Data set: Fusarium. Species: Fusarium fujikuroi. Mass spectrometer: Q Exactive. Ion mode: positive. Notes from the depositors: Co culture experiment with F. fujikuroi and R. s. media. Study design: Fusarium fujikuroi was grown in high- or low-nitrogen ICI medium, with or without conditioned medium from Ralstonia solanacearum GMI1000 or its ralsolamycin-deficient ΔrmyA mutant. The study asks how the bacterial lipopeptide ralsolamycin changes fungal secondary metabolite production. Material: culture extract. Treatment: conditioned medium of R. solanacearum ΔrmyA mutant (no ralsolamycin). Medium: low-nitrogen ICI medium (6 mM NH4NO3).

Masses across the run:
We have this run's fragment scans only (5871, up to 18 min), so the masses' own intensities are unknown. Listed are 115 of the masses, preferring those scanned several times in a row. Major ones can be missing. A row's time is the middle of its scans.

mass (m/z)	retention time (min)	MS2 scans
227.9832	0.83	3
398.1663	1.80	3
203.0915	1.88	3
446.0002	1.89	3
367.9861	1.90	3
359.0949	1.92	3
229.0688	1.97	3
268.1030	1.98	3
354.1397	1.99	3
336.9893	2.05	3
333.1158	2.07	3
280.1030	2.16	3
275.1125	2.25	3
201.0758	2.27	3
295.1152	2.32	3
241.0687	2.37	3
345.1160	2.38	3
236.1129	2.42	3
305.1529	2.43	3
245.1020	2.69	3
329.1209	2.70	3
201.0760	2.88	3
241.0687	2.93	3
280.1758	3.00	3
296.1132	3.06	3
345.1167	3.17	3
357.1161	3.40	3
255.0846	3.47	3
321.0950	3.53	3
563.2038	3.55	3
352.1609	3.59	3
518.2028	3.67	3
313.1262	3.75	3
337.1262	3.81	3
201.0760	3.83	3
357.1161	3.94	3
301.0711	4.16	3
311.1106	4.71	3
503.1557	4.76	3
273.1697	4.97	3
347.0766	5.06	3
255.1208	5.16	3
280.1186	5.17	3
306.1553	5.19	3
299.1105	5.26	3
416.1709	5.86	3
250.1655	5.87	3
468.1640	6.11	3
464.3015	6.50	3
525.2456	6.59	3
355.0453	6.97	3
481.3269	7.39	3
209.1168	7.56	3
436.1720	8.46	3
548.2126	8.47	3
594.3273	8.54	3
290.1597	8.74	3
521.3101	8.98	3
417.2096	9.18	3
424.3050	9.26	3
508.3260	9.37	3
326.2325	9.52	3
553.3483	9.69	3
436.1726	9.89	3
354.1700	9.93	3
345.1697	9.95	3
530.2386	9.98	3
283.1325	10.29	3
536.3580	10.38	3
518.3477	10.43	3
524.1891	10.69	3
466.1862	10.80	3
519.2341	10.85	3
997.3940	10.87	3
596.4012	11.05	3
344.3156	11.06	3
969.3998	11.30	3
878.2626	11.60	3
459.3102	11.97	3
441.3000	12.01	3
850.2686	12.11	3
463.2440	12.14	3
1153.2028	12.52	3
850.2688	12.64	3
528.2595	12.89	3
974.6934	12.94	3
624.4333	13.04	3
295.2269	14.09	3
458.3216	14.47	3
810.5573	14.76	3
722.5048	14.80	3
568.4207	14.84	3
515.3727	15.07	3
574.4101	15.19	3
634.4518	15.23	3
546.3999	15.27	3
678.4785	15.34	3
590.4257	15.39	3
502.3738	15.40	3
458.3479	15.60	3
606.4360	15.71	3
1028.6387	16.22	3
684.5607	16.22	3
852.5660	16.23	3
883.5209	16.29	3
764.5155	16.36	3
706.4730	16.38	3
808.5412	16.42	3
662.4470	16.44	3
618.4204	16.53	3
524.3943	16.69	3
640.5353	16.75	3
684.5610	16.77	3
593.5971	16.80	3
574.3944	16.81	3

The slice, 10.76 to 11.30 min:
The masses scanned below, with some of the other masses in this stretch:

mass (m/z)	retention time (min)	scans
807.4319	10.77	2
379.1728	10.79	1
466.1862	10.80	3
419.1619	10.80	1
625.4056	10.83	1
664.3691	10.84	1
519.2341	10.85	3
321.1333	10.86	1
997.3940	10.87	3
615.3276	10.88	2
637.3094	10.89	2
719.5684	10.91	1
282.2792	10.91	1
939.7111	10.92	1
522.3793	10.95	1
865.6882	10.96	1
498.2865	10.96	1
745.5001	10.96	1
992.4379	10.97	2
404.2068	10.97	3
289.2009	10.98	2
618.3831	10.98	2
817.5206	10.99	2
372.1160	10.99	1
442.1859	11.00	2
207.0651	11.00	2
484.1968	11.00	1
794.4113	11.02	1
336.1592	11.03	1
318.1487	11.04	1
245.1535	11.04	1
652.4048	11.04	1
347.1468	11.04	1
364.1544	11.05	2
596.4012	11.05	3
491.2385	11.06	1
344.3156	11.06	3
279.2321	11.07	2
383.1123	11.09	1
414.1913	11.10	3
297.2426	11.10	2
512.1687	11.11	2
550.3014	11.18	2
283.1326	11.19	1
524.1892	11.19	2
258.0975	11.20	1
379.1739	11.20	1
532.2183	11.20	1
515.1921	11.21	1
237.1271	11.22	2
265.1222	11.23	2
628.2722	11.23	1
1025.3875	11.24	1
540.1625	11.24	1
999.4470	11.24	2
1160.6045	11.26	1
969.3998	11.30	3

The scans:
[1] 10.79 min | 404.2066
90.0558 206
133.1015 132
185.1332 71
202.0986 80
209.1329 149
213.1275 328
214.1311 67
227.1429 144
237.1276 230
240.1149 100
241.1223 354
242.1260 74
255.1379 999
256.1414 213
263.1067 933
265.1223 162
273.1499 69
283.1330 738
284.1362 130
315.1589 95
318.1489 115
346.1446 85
Assigned ions: 283.1330 C18H19O3+, 255.1379 C17H19O2+, 241.1223 C16H17O2+. Likely formula C22H29NO6 ([M+H]+, ion C22H30NO6+). Estimated probability 0.86.

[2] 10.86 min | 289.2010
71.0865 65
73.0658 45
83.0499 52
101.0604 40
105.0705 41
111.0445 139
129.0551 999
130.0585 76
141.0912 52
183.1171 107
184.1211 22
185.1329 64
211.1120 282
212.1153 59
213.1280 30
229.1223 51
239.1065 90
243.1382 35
Assigned ions: 129.0551 C6H9O3+, 111.0445 C6H7O2+. Likely formula C15H28O5 ([M+H]+, ion C15H29O5+). Estimated probability 0.96. Class: Fatty Acyls.

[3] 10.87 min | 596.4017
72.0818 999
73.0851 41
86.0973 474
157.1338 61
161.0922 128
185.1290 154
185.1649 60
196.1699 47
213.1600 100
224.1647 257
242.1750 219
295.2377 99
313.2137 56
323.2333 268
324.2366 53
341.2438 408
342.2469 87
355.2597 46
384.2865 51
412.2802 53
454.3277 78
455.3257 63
Likely formula C30H53N5O7 ([M+H]+, ion C30H54N5O7+). A better scan would help confirm this. Estimated probability 0.78.
Possible structures for C30H53N5O7 [M+H]+ (probability):
- CCCCCCCCC1CC(=O)NCC(=O)NC(C(C)C)C(=O)NC(CC(C)C)C(=O)NC(C)C(=O)NC(C)C(=O)O1 (in silico), p=5%
- emericellamide D, CCCCCCC(C)C1CC(=O)NCC(=O)NC(C(C)C)C(=O)NC(CC(C)C)C(=O)NC(C)C(=O)NC(C)C(=O)O1, p=3%
- emericellamide C, CCCCCCCC1OC(=O)C(C)NC(=O)C(C)NC(=O)C(CC(C)C)NC(=O)C(C(C)C)NC(=O)CNC(=O)C1C, p=3%
- something else, p=89%

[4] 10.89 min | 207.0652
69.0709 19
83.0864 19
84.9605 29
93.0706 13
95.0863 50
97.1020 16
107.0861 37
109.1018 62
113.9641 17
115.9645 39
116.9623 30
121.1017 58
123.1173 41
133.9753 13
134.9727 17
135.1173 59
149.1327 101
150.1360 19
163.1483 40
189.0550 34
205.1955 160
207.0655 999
Precursor loses H2O to 189.0550. Ion formula probably C11H11O4+. This spectrum alone may not be enough to confirm it.

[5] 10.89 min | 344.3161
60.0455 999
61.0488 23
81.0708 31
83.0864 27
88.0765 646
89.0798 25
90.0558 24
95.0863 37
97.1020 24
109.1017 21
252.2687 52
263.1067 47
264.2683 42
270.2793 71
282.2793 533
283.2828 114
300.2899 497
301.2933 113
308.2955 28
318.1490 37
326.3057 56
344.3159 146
Likely formula C20H41NO3 ([M+H]+, ion C20H42NO3+). Estimated probability 0.70.
Possible structures for C20H41NO3 [M+H]+ (probability):
- 4-(hydroxymethyl)-2-methyl-6-tetradecyl-1,3-oxazinan-5-ol, CCCCCCCCCCCCCCC1OC(C)NC(CO)C1O, p=39%
- something else, p=61%

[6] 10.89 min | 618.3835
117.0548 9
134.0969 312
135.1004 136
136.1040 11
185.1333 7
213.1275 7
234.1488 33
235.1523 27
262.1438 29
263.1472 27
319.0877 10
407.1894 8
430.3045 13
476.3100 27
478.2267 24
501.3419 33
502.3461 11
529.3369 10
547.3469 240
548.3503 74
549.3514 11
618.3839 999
Appears at about the same time as scan 3, and the two masses fit one molecule, C30H53N5O7, as [M+H]+ there and [M+Na]+ here. That would make the ion C30H53N5NaO7+.

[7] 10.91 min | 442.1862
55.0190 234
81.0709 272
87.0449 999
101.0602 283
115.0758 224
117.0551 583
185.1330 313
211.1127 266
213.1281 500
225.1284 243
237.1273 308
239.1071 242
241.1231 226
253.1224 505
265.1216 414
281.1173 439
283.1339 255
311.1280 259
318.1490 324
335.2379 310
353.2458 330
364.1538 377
Precursor loses C8H13NO5 to 239.1071. Ion formula probably C24H28NO7+. Estimated probability 0.85.

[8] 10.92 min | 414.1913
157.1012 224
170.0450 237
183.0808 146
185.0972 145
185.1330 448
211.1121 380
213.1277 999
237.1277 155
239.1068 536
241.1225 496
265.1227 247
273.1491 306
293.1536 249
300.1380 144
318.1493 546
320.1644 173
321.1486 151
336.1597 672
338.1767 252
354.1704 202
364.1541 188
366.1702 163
Precursor loses C2H4O2 to 354.1704, C8H13NO5 to 211.1121. Likely formula C23H27NO6 ([M+H]+, ion C23H28NO6+). Estimated probability 0.87.

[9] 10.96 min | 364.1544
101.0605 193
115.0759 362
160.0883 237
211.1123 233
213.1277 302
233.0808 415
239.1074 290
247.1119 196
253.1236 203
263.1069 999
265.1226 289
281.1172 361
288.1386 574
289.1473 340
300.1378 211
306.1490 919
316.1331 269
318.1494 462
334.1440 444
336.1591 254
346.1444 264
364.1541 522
Peaks explained: 306.1490 C20H20NO2+, 288.1386 C20H18NO+, 263.1069 C18H15O2+. Ion formula C22H22NO4+; adduct and structure open. Estimated probability 0.99.

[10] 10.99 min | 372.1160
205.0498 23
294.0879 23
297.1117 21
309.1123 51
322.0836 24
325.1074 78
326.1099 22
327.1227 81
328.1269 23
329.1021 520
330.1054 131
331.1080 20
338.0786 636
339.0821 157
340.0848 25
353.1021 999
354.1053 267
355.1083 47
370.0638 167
Ion formula probably C20H19O7+. The selected precursor is its M+1 isotope peak. Estimated probability 0.59.

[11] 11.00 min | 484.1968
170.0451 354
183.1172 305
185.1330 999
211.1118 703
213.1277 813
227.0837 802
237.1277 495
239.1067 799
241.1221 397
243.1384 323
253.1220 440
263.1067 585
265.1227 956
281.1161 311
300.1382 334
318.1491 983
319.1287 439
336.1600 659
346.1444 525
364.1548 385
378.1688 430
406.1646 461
Assigned ions: 318.1491 C21H20NO2+, 185.1330 C14H17+. Likely formula C26H29NO8 ([M+H]+, ion C26H30NO8+). Estimated probability 0.91.

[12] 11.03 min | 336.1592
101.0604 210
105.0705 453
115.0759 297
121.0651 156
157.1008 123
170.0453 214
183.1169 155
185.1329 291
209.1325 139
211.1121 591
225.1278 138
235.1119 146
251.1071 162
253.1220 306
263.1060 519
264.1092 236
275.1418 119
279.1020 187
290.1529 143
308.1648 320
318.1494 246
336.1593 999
Ion formula C21H22NO3+; adduct and structure open. Estimated probability 0.99.

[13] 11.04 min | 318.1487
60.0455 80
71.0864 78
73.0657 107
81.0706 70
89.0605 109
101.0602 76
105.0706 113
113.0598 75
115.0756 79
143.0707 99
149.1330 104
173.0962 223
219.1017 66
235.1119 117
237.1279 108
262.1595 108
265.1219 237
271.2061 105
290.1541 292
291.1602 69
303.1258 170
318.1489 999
Ion formula C21H20NO2+; adduct and structure open. Another ion of the same compound would help confirm this. Estimated probability 0.91.

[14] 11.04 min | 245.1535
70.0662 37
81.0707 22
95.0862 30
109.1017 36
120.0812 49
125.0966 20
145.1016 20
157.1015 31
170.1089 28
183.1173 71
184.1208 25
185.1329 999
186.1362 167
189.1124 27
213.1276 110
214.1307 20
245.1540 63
Fragments: 213.1276 C15H17O+, 185.1329 C14H17+, 183.1173 C14H15+. Ion formula C16H21O2+; adduct and structure open. Estimated probability 1.00.

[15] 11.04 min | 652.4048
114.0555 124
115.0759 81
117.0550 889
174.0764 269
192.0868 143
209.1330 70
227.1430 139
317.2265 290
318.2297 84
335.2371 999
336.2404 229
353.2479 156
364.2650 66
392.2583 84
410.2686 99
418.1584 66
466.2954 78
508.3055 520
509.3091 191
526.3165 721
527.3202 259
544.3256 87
Formula candidates: C35H58NO10+, score 0.60. If C35H58NO10+: assigned ions: 335.2371 C24H31O+, 317.2265 C24H29+, 117.0550 C5H9O3+. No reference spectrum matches.

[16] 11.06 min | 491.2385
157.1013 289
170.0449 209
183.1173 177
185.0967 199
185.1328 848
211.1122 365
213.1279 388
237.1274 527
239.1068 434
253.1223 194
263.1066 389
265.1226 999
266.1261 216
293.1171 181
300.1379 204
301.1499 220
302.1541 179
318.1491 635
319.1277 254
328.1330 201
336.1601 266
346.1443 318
Assigned ions: 265.1226 C18H17O2+, 263.1066 C18H15O2+, 239.1068 C16H15O2+, 237.1274 C17H17O+, 213.1279 C15H17O+, 185.1328 C14H17+. Likely formula C25H31NO8 ([M+NH4]+, ion C25H35N2O8+). Estimated probability 0.96.
Possible structures for C25H31NO8 [M+NH4]+ (probability):
- CC=C(C=C(C)C=C(C)C=CC=C(C)C(=O)C12OC1C(O)(CCOC(C)=O)NC2=O)C(=O)OC (in silico), p=12%
- something else, p=88%

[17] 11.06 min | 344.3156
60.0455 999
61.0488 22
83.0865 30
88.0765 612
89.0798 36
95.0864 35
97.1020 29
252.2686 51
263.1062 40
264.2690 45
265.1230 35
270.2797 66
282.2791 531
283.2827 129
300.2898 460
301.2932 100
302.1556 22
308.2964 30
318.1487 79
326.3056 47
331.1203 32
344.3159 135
Ion formula C20H42NO3+; adduct and structure open. Estimated probability 0.98.
Possible structures for C20H41NO3 [M+H]+ (probability):
- 4-(hydroxymethyl)-2-methyl-6-tetradecyl-1,3-oxazinan-5-ol, CCCCCCCCCCCCCCC1OC(C)NC(CO)C1O, p=39%
- something else, p=61%

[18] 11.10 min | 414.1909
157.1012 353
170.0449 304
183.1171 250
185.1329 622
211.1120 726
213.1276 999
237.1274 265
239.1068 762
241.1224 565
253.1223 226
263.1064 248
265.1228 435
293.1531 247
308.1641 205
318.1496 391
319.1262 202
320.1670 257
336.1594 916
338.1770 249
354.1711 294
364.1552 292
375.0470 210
Likely formula C23H27NO6 ([M+H]+, ion C23H28NO6+). Estimated probability 0.91.

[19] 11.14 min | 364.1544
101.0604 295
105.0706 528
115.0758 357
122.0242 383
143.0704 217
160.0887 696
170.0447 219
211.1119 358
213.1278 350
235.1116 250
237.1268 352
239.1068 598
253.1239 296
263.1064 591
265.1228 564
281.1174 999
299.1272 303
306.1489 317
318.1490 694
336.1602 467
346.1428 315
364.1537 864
Ion formula C22H22NO4+; adduct and structure open. Estimated probability 0.98.

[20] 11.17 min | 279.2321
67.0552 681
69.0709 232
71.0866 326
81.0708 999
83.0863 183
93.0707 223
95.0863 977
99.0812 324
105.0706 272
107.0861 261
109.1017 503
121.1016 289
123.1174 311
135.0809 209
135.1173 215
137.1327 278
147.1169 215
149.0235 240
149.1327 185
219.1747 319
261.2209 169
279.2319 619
Ion formula C18H31O2+; adduct and structure open. Estimated probability 1.00. Class: Fatty Acyls.

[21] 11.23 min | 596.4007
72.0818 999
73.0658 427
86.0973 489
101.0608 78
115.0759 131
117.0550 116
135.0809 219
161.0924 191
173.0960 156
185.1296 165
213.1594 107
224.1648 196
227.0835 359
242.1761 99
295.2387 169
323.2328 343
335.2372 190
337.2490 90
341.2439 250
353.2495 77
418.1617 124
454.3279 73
Likely formula C30H53N5O7 ([M+H]+, ion C30H54N5O7+). Estimated probability 0.85.

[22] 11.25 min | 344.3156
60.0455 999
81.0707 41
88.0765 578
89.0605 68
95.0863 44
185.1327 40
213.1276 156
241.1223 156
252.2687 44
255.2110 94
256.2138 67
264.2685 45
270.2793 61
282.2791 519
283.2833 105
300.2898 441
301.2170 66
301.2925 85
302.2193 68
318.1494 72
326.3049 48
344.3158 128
Likely formula C20H41NO3 ([M+H]+, ion C20H42NO3+). A better scan would help confirm this. Estimated probability 0.72.

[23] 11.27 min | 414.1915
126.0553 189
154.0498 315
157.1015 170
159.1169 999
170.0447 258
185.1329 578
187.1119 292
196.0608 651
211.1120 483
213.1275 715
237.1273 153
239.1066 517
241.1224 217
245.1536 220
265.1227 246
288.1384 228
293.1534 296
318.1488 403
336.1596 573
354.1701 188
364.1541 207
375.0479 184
Assigned ions: 213.1275 C15H17O+, 159.1169 C12H15+. Likely formula C23H27NO6 ([M+H]+, ion C23H28NO6+). Estimated probability 0.86.

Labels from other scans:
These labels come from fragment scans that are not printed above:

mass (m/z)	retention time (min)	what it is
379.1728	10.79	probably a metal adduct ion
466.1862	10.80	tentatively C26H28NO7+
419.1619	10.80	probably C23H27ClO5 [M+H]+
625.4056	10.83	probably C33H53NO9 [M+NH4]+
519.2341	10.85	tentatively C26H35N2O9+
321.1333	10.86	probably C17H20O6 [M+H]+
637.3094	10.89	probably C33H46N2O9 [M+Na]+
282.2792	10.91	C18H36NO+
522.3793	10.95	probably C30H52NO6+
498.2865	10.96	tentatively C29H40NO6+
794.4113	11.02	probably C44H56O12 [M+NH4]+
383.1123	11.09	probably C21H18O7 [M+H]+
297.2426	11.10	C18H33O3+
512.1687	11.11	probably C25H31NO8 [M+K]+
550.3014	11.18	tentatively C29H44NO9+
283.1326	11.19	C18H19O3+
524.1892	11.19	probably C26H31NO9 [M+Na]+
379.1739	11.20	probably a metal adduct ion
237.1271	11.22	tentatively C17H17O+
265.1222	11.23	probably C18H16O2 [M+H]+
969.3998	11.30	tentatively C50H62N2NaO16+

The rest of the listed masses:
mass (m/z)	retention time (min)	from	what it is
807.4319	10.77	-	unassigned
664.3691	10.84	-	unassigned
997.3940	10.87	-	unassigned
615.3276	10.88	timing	probably [M+H]+ of the molecule that gives 637.3094 (C33H46N2O9)
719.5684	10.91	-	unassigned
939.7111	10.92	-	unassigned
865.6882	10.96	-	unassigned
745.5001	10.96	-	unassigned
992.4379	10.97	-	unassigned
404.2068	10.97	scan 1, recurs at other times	probably C22H29NO6 [M+H]+ (perhaps background, or a peak's tail)
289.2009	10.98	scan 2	probably C15H28O5 [M+H]+
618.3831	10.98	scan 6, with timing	probably [M+Na]+ of the molecule that gives 596.4012 (C30H53N5O7)
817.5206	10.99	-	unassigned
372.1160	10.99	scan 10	perhaps an isotope peak of C20H19O7+
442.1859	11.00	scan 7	tentatively C24H28NO7+
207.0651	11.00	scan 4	tentatively C11H11O4+
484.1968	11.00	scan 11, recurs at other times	probably C26H29NO8 [M+H]+ (perhaps background, or a peak's tail)
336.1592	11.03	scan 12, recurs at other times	C21H22NO3+ (perhaps background, or a peak's tail)
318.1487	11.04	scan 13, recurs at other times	probably C21H20NO2+ (perhaps background, or a peak's tail)
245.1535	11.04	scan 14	C16H21O2+
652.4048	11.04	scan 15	unassigned
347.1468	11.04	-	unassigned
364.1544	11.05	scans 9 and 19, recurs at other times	C22H22NO4+ (perhaps background, or a peak's tail)
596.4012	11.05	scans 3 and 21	probably C30H53N5O7 [M+H]+
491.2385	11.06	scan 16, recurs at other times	probably C25H31NO8 [M+NH4]+ (perhaps background, or a peak's tail)
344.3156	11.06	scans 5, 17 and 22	probably C20H41NO3 [M+H]+
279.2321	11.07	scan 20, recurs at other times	C18H31O2+ (perhaps background, or a peak's tail)
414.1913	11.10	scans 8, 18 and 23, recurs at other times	probably C23H27NO6 [M+H]+ (perhaps background, or a peak's tail)
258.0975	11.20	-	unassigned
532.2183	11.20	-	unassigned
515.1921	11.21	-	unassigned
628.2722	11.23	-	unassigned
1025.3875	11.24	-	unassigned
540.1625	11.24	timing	probably [M+K]+ of the molecule that gives 524.1892 (C26H31NO9)
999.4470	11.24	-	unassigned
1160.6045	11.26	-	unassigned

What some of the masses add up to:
- At 10.89 min, 2 masses probably come from one molecule, C33H46N2O9: 637.3094 [M+Na]+ and 615.3276 [M+H]+.
- At 11.05 min, 2 masses probably come from one molecule, C30H53N5O7: 596.4012 [M+H]+ and 618.3831 [M+Na]+.
- At 11.19 min, 2 masses probably come from one molecule, C26H31NO9: 524.1892 [M+Na]+ and 540.1625 [M+K]+.